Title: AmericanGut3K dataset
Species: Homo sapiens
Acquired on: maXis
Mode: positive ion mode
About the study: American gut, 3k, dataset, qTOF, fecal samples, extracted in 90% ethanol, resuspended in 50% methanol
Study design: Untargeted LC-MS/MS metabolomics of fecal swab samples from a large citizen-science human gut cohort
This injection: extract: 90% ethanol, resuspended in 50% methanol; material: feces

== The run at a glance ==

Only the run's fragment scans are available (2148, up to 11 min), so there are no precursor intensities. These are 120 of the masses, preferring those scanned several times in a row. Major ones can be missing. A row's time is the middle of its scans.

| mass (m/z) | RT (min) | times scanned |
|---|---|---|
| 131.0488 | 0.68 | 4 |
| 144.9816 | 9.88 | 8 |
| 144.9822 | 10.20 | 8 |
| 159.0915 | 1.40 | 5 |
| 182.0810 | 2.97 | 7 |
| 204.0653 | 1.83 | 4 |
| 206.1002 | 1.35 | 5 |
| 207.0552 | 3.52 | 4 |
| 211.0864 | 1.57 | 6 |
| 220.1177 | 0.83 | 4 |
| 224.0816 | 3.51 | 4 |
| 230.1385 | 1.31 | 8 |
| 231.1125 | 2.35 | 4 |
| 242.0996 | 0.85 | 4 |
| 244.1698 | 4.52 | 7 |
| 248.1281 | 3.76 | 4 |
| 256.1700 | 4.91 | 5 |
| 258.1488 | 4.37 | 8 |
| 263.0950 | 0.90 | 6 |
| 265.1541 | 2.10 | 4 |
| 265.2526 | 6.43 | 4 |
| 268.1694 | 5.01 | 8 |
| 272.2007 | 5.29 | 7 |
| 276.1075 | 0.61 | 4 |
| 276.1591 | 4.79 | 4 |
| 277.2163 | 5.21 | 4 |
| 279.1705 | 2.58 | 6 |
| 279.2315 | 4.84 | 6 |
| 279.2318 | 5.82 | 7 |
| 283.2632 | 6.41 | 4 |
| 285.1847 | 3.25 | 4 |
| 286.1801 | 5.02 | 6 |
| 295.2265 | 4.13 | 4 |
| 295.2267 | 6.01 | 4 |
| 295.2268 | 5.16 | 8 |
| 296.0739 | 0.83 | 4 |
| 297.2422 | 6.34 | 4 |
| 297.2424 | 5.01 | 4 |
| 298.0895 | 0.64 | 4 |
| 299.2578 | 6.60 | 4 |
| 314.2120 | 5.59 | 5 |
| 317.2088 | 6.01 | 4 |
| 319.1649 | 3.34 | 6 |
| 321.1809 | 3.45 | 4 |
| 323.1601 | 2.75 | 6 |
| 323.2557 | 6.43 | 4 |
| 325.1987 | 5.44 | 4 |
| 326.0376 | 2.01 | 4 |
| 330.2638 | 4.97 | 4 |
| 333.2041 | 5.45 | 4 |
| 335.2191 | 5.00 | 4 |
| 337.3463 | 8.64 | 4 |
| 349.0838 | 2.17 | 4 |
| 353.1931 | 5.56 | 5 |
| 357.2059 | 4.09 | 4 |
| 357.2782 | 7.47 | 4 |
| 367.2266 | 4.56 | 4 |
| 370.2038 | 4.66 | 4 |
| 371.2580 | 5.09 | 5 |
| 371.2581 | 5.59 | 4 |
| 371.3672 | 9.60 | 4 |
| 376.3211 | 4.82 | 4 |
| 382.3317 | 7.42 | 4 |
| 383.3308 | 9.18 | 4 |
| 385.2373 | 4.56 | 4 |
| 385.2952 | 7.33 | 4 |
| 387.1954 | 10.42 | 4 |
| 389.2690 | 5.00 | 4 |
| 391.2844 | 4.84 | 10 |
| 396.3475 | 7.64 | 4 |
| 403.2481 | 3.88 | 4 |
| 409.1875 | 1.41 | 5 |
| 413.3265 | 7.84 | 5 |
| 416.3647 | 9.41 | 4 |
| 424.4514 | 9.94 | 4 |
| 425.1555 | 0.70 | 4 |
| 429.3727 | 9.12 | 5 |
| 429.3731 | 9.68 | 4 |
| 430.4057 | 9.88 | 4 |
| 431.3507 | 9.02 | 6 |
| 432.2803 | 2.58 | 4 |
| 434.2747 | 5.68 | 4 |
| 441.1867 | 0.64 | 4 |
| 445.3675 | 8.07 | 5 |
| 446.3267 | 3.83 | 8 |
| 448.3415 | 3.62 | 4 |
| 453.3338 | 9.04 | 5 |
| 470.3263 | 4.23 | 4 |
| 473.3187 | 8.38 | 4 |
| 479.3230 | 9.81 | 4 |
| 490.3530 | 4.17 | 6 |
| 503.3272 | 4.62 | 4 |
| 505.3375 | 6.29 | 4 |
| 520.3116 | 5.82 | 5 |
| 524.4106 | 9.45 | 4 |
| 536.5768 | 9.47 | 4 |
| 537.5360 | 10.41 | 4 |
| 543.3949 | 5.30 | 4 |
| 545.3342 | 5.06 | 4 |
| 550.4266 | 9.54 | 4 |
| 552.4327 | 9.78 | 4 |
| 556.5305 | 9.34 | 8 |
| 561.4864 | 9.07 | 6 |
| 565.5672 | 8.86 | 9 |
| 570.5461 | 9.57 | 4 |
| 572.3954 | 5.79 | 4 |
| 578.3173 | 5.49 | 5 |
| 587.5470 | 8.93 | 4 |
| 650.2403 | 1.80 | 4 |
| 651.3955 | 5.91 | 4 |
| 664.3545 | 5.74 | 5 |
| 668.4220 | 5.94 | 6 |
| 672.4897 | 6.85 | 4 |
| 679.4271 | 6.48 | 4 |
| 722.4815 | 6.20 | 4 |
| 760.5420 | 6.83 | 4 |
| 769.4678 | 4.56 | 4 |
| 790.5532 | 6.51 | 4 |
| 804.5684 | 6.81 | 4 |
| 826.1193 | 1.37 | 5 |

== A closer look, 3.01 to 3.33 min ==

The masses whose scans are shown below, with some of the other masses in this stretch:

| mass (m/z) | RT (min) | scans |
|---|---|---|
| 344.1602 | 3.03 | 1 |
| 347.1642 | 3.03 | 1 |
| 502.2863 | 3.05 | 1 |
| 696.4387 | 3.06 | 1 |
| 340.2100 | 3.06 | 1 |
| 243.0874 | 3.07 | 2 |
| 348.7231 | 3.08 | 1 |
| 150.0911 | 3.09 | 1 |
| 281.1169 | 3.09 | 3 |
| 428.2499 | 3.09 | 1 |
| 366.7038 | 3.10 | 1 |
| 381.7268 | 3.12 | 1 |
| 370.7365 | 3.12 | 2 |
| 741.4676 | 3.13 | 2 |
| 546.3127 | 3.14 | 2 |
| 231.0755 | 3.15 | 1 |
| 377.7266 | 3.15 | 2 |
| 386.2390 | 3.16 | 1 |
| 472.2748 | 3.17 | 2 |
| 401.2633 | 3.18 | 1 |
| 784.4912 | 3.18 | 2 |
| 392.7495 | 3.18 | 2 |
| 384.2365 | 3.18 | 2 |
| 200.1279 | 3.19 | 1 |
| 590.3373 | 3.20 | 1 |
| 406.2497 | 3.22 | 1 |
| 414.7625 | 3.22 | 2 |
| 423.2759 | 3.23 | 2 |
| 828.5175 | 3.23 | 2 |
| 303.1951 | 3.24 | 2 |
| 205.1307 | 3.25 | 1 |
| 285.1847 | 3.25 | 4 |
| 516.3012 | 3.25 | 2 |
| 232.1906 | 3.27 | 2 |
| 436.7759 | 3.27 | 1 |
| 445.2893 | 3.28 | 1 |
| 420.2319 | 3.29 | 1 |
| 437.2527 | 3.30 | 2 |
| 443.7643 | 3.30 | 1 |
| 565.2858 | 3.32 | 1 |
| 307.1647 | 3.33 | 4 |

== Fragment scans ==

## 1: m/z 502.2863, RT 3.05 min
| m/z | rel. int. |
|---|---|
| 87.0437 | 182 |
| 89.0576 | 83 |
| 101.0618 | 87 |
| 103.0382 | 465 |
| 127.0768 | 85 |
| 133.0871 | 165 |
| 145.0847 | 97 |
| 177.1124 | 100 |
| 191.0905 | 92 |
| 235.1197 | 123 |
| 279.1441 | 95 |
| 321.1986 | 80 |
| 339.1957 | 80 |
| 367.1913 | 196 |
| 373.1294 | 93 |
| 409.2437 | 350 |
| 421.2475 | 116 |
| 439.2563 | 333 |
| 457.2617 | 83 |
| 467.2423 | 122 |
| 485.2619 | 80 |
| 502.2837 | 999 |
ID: Small ions: 103.0382 C4H7O3+, 87.0437 C4H7O2+. No confident formula. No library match.

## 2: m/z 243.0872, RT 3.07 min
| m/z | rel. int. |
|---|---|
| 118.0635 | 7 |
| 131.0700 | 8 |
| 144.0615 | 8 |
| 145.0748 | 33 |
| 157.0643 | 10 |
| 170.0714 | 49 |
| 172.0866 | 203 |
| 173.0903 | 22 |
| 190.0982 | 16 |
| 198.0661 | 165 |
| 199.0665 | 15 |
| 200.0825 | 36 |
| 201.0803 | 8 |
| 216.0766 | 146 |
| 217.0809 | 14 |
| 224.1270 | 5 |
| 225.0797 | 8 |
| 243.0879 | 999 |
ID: Neutral formula C12H10N4O2 ([M+H]+); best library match lumichrome, SMILES Cc1cc2nc3[nH]c(=O)[nH]c(=O)c3nc2cc1C. Compound class: Organoheterocyclic compounds > Pteridines and derivatives.
Peaks: 145.0748 C9H9N2+ loss of C3H2N2O2; 170.0714 C10H8N3+ loss of C2H3NO2; 172.0866 C10H10N3+ loss of C2HNO2; 198.0661 C11H8N3O+ loss of CH3NO; 216.0766 C11H10N3O2+ loss of HCN; 243.0879 C12H11N4O2+ precursor

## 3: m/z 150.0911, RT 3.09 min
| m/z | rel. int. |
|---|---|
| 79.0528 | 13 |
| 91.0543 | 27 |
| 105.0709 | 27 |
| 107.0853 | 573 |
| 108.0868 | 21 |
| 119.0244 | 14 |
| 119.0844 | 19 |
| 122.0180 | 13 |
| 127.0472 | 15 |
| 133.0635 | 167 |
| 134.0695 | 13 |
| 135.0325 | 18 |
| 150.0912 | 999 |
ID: Tentative composition C9H12NO+. This ion alone may not settle the call. Estimated probability 0.73.
Peaks: 91.0543 C7H7+ loss of C2H5NO; 107.0853 C8H11+ loss of HNCO; 133.0635 C9H9O+ loss of NH3; 150.0912 C9H12NO+ precursor

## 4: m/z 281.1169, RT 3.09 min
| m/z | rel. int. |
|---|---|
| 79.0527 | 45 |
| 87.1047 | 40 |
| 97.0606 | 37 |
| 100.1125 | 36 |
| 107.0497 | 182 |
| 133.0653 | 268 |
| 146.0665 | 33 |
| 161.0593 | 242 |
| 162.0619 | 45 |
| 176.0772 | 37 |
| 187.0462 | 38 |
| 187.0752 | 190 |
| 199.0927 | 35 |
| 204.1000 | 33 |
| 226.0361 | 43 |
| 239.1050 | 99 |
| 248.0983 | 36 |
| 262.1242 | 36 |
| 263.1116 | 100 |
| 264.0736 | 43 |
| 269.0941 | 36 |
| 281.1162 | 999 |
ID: Losses from the precursor: C2H2O to 239.1050. Small ions: 100.1125 C6H14N+. No confident formula. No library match.

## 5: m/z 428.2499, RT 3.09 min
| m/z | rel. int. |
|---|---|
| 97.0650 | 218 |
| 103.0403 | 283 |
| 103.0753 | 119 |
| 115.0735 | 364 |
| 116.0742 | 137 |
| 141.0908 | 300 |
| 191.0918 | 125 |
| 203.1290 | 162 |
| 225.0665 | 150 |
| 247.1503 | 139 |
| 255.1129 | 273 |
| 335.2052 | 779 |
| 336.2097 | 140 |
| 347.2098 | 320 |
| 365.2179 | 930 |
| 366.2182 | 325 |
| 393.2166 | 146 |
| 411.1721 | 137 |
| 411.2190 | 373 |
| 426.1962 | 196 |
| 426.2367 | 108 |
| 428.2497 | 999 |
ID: Small ions: 141.0908 C8H13O2+, 103.0753 C5H11O2+, 97.0650 C6H9O+. No confident formula. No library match.

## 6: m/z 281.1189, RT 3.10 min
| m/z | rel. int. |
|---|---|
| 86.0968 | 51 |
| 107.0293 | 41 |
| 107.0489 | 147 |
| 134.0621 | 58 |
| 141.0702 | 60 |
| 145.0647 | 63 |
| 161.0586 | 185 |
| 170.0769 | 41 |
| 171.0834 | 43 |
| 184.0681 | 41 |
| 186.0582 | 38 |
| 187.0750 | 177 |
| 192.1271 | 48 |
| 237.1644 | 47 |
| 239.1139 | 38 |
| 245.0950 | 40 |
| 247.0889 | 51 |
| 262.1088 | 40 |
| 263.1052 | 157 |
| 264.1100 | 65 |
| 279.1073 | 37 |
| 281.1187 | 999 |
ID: Small ions: 141.0702 C11H9+, 107.0489 C7H7O+, 86.0968 C5H12N+. No confident formula. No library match.

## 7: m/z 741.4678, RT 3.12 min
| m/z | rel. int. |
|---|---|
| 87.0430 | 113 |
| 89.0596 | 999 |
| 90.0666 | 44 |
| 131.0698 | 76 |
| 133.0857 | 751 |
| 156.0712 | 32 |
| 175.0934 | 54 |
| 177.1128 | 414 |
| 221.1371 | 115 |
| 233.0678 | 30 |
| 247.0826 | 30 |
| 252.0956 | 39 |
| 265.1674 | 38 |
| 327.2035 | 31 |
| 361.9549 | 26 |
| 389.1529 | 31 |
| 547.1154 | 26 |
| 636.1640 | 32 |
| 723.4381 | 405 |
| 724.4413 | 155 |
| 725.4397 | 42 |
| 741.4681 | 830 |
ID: Small ions: 133.0857 C6H13O3+, 131.0698 C6H11O3+, 89.0596 C4H9O2+. No confident formula. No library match.

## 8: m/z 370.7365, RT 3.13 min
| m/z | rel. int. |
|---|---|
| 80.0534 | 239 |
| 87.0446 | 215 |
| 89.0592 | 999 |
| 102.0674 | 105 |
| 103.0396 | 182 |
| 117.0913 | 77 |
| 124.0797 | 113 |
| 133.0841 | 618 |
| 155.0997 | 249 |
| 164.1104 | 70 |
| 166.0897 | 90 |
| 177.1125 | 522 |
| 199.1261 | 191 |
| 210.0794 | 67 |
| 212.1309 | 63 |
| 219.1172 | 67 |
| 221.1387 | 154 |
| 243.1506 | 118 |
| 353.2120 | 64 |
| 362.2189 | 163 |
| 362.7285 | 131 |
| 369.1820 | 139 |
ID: Small ions: 117.0913 C6H13O2+, 89.0592 C4H9O2+. No confident formula. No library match.

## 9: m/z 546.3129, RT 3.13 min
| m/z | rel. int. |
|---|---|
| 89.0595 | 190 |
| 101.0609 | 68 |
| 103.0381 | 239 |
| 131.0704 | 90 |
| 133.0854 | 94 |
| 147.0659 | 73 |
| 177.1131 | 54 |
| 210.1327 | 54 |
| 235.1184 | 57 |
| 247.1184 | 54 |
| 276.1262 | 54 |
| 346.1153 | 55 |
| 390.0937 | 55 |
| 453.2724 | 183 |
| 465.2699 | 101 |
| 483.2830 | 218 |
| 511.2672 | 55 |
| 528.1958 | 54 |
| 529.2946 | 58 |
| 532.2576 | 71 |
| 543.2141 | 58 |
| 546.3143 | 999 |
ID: Small ions: 147.0659 C7H7N4+, 133.0854 C6H13O3+, 131.0704 C6H11O3+, 103.0381 C4H7O3+, 89.0595 C4H9O2+. No confident formula. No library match.

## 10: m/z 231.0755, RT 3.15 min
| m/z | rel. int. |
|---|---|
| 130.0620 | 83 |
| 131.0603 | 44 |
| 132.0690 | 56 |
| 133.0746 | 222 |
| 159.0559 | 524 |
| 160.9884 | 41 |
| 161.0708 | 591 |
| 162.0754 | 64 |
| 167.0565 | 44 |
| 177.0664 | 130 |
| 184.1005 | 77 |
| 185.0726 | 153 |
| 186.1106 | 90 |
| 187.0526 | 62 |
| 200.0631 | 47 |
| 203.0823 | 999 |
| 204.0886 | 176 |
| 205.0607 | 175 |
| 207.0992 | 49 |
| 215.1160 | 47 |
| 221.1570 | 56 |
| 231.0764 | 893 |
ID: Tentative composition C12H11N2O3+. The call may need more than this one scan.

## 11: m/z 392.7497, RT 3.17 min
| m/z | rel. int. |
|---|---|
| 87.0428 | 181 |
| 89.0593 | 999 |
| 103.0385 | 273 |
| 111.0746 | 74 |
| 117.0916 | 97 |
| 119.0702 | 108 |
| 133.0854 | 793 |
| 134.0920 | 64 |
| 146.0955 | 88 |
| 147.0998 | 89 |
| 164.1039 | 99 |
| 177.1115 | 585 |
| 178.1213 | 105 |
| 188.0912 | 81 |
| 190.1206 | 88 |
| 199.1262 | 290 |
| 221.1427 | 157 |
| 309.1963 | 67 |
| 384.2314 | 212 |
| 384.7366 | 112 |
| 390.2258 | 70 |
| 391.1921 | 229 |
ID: Small ions: 146.0955 C10H12N+, 133.0854 C6H13O3+, 119.0702 C5H11O3+, 103.0385 C4H7O3+, 89.0593 C4H9O2+. No confident formula. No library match.

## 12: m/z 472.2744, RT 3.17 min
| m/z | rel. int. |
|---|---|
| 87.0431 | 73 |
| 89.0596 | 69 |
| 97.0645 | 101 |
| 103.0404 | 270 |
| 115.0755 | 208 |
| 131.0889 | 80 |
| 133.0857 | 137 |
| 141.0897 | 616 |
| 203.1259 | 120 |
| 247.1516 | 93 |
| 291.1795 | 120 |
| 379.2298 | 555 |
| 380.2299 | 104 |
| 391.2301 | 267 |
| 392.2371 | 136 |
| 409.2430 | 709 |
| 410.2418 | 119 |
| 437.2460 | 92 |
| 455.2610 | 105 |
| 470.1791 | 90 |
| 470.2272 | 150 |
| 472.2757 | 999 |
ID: Tentative composition C20H42NO11+.

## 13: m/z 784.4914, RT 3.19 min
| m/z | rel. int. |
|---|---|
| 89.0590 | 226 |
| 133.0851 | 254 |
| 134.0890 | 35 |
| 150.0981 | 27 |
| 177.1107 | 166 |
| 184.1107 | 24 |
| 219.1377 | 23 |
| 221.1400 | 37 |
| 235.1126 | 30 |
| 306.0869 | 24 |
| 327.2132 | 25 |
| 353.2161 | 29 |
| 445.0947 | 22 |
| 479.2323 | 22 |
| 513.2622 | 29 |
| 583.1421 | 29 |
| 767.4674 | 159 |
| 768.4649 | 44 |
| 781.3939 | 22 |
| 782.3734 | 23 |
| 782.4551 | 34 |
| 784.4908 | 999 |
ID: Tentative composition C34H74NO18+. This scan alone may not settle the call.

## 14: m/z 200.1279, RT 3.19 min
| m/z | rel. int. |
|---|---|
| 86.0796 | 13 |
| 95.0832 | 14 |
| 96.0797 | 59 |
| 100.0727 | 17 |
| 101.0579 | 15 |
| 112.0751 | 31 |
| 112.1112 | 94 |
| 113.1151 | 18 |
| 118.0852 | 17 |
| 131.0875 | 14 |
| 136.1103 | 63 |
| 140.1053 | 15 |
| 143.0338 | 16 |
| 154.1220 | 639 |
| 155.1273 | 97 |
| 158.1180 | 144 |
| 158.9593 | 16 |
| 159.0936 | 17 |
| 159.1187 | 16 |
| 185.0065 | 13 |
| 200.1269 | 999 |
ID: Ion C10H18NO3+, likely [M+H]+ of C10H17NO3; structure open. This scan alone may not settle the call. Estimated probability 0.82.
Peaks: 96.0797 C6H10N+ loss of C4H8O3; 112.0751 C6H10NO+ loss of C4H8O2; 112.1112 C7H14N+ loss of C3H4O3; 154.1220 C9H16NO+ loss of CH2O2; 158.1180 C8H16NO2+ loss of C2H2O; 200.1269 C10H18NO3+ precursor

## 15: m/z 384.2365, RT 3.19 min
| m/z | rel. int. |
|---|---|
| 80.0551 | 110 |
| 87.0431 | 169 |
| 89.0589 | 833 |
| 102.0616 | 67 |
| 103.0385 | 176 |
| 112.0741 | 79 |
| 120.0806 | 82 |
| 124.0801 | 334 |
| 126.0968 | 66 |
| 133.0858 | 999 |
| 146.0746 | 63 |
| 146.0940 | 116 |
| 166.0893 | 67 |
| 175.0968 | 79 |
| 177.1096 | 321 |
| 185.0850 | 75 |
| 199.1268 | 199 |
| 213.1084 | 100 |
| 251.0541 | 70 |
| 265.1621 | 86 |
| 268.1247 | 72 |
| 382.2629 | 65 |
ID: Tentative composition C20H34NO6+. This scan alone may not settle the call. Estimated probability 0.81.
Peaks: 87.0431 C4H7O2+; 89.0589 C4H9O2+; 103.0385 C4H7O3+; 120.0806 C8H10N+; 133.0858 C6H13O3+; 175.0968 C8H15O4+

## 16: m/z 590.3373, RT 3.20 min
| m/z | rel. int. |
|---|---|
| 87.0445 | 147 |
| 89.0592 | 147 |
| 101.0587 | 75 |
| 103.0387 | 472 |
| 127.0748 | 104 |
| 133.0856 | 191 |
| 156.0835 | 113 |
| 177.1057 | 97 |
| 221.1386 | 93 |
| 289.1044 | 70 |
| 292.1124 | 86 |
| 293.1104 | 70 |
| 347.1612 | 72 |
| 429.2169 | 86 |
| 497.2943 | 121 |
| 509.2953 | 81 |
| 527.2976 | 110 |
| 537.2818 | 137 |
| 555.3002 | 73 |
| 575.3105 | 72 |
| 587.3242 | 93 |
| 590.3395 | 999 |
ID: Losses from the precursor: H2O + NH3 to 555.3002. Small ions: 133.0856 C6H13O3+, 127.0748 C7H11O2+, 103.0387 C4H7O3+, 89.0592 C4H9O2+, 87.0445 C4H7O2+. No confident formula. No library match.

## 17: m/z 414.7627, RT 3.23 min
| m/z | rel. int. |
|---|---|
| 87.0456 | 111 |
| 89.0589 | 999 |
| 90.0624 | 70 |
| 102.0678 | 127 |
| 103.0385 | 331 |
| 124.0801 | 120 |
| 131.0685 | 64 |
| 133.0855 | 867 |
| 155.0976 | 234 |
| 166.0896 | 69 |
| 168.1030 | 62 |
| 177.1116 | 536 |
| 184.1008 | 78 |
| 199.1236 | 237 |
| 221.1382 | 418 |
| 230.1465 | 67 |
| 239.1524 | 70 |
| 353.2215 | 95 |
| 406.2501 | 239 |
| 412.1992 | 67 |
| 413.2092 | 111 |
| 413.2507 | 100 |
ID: Small ions: 133.0855 C6H13O3+, 103.0385 C4H7O3+, 89.0589 C4H9O2+. No confident formula. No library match.

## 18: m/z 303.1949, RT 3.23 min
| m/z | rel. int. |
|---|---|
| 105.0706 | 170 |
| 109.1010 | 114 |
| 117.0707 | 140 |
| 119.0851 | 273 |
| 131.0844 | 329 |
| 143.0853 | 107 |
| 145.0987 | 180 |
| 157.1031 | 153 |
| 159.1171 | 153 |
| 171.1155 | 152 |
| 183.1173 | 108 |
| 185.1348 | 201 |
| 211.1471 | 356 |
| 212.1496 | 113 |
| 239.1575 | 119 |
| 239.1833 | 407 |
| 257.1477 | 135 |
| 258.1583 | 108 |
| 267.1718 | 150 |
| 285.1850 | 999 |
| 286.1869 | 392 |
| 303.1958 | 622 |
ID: Composition C19H27O3+; not identified further. Estimated probability 1.00.
Peaks: 105.0706 C8H9+ loss of C11H18O3; 109.1010 C8H13+ loss of C11H14O3; 119.0851 C9H11+ loss of C10H16O3; 131.0844 C10H11+ loss of C9H16O3; 143.0853 C11H11+ loss of C8H16O3; 159.1171 C12H15+ loss of C7H12O3; 171.1155 C13H15+ loss of C6H12O3; 183.1173 C14H15+ loss of C5H12O3; 211.1471 C16H19+ loss of C3H8O3; 285.1850 C19H25O2+ loss of H2O; 303.1958 C19H27O3+ precursor

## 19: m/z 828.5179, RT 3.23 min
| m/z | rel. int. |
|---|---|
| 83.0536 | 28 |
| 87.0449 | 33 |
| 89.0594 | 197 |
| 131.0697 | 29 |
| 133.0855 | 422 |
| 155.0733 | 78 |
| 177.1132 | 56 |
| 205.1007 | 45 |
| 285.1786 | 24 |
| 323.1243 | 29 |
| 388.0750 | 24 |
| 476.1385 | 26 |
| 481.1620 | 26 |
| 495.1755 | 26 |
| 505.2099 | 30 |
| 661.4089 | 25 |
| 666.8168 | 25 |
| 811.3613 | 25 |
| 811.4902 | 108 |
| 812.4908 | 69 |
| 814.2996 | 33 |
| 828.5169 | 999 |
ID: [M+NH4]+ of C36H74O19; best candidate, uncertain: OCCOCCOCCOCCOCCOCCOCCOCCOCCOCCOCCOCCOCCOCCOCCOCCOCCOCCO. This scan alone may not settle the call. Estimated probability 0.68.
Possible structures for C36H74O19 [M+NH4]+ (probability): OCCOCCOCCOCCOCCOCCOCCOCCOCCOCCOCCOCCOCCOCCOCCOCCOCCOCCO, p=0.68; none of these, p=0.32
Peaks: 87.0449 C4H7O2+; 89.0594 C4H9O2+; 131.0697 C6H11O3+; 133.0855 C6H13O3+; 155.0733 C11H9N+•; 205.1007 C16H13+; 811.4902 C36H75O19+ loss of NH3; 828.5169 C36H78NO19+ precursor

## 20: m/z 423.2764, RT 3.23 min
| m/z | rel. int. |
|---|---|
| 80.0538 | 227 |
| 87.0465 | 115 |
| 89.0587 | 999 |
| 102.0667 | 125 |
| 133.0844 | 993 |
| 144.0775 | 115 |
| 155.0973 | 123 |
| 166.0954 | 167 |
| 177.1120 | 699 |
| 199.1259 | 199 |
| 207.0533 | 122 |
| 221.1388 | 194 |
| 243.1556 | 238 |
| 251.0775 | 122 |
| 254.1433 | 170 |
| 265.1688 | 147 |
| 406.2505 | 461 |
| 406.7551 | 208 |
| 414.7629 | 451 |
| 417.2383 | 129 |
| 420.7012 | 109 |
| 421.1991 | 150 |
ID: Losses from the precursor: NH3 to 406.2505. No confident formula. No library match.

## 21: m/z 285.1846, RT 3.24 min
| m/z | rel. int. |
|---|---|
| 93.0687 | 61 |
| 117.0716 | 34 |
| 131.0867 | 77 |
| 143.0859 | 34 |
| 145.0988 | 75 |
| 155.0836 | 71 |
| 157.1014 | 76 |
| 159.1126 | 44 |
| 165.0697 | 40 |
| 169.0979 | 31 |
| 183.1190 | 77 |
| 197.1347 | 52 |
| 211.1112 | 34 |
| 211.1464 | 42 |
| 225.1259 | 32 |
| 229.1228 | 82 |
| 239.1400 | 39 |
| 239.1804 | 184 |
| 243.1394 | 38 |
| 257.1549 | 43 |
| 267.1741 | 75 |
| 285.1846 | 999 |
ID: Tentative composition C19H25O2+. This scan alone may not settle the call.

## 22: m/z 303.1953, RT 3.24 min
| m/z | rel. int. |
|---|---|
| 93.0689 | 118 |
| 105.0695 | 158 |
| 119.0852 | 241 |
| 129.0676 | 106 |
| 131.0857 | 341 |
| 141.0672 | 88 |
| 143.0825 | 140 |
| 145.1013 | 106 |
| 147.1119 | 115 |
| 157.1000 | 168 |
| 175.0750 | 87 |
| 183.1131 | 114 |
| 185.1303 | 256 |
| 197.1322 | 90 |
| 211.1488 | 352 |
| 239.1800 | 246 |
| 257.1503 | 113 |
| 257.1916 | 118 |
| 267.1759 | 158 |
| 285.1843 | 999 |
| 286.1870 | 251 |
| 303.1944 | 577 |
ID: Composition C19H27O3+; not identified further. This scan alone may not settle the call. Estimated probability 0.98.
Possible structures for C19H26O3 [M+H]+ (probability): formestane, CC12CCC3C(CCC4=C(O)C(=O)CCC43C)C1CCC2=O, p=0.09; CC12CCC3C(CC(=O)C45OC4CCCC35C)C1CCC2=O, p=0.04; none of these, p=0.87
Peaks: 93.0689 C7H9+; 105.0695 C8H9+ loss of C11H18O3; 119.0852 C9H11+ loss of C10H16O3; 131.0857 C10H11+ loss of C9H16O3; 145.1013 C11H13+ loss of C8H14O3; 157.1000 C12H13+ loss of C7H14O3; 175.0750 C11H11O2+ loss of C8H16O; 197.1322 C15H17+ loss of C4H10O3; 285.1843 C19H25O2+ loss of H2O; 303.1944 C19H27O3+ precursor

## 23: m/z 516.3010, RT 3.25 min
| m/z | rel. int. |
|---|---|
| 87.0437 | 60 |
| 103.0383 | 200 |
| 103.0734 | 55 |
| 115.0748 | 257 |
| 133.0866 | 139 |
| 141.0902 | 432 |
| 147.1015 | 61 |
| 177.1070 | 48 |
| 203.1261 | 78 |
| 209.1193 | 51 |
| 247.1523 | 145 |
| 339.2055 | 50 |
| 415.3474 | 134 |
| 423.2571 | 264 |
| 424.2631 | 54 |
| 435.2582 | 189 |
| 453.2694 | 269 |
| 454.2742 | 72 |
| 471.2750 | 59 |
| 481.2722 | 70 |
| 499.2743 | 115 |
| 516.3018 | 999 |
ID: Losses from the precursor: NH3 to 499.2743. Small ions: 147.1015 C7H15O3+, 115.0748 C6H11O2+, 103.0383 C4H7O3+, 87.0437 C4H7O2+. No confident formula. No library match.

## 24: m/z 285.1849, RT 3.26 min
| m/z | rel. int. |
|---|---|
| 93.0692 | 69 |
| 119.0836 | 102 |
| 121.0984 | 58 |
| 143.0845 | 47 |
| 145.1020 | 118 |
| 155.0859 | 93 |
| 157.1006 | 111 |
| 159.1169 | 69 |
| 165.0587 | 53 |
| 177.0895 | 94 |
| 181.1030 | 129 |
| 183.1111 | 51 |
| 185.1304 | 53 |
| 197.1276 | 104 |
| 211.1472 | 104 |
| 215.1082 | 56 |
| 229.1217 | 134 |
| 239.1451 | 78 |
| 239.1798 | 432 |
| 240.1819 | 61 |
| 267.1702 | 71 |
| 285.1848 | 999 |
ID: Composition C19H25O2+; not identified further.

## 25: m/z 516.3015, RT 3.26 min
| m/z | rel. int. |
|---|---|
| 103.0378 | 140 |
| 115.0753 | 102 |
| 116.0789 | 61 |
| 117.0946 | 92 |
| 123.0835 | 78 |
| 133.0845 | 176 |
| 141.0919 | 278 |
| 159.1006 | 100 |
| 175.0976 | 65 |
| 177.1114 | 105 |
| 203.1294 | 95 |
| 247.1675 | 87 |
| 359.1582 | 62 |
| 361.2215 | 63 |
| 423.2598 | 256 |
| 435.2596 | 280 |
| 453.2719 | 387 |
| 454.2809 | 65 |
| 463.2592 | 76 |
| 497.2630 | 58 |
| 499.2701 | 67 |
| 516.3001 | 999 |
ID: Tentative composition C22H46NO12+. The call may need more than this one scan.

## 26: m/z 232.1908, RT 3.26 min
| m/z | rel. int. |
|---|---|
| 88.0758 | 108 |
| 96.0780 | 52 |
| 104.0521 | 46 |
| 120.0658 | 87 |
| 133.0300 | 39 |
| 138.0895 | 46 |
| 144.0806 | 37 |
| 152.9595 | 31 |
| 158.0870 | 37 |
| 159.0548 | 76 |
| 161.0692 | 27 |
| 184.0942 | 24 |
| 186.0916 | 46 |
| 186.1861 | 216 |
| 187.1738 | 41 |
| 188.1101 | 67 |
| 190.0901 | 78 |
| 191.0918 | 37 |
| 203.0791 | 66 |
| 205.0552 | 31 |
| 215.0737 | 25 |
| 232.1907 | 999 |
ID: Ion C12H26NO3+, likely [M+H]+ of C12H25NO3; structure open.

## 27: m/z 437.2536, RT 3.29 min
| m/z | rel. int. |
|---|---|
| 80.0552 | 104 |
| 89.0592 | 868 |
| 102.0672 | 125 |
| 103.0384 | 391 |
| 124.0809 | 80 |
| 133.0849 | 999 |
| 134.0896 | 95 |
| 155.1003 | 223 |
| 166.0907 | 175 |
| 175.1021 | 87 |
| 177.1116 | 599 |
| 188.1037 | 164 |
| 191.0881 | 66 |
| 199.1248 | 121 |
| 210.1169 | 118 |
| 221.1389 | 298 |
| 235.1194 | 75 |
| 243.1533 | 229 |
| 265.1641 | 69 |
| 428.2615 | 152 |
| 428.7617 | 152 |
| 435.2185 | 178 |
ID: Small ions: 103.0384 C4H7O3+, 89.0592 C4H9O2+. No confident formula. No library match.

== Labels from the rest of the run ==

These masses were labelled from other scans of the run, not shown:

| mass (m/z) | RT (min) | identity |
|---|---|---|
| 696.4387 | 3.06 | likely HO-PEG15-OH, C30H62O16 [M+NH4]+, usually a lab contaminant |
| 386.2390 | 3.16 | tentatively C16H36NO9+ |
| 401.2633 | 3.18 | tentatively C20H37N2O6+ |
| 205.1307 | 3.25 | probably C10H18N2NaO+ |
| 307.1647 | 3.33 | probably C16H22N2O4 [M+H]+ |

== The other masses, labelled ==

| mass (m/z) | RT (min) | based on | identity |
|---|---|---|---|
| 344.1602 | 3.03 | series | probably an ethoxylated polymer, in a series 44.026 Da apart in neutral mass |
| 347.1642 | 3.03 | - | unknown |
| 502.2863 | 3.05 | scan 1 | unknown |
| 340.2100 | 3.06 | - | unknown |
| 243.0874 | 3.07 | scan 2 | putatively lumichrome, C12H10N4O2 [M+H]+ |
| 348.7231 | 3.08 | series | probably an ethoxylated polymer, in a series 44.026 Da apart in neutral mass |
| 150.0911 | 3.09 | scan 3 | tentatively C9H12NO+ |
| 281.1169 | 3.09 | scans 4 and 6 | unknown |
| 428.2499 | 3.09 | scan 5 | unknown |
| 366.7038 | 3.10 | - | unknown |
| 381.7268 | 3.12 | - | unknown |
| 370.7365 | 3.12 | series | probably an ethoxylated polymer, in a series 44.026 Da apart in neutral mass |
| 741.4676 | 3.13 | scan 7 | unknown |
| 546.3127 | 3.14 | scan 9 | unknown |
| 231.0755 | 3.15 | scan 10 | tentatively C12H11N2O3+ |
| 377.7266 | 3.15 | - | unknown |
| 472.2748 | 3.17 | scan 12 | tentatively C20H42NO11+ |
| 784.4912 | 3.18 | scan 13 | tentatively C34H74NO18+ |
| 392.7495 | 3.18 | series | probably an ethoxylated polymer, in a series 44.026 Da apart in neutral mass |
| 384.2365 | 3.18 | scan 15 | tentatively C20H34NO6+ |
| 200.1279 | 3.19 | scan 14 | probably C10H17NO3 [M+H]+ |
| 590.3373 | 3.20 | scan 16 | unknown |
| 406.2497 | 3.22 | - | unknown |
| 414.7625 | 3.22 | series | probably an ethoxylated polymer, in a series 44.026 Da apart in neutral mass |
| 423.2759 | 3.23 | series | probably an ethoxylated polymer, in a series 44.026 Da apart in neutral mass |
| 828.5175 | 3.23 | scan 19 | tentatively OCCOCCOCCOCCOCCOCCOCCOCCOCCOCCOCCOCCOCCOCCOCCOCCOCCOCCO, C36H74O19 [M+NH4]+, usually a lab contaminant |
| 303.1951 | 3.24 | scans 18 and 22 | C19H27O3+ |
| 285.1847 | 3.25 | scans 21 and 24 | tentatively C19H25O2+ |
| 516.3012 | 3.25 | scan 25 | tentatively C22H46NO12+ |
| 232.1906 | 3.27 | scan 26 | probably C12H25NO3 [M+H]+ |
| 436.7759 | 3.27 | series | probably an ethoxylated polymer, in a series 44.026 Da apart in neutral mass |
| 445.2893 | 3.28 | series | probably an ethoxylated polymer, in a series 44.026 Da apart in neutral mass |
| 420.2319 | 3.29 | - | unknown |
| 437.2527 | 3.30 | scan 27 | unknown |
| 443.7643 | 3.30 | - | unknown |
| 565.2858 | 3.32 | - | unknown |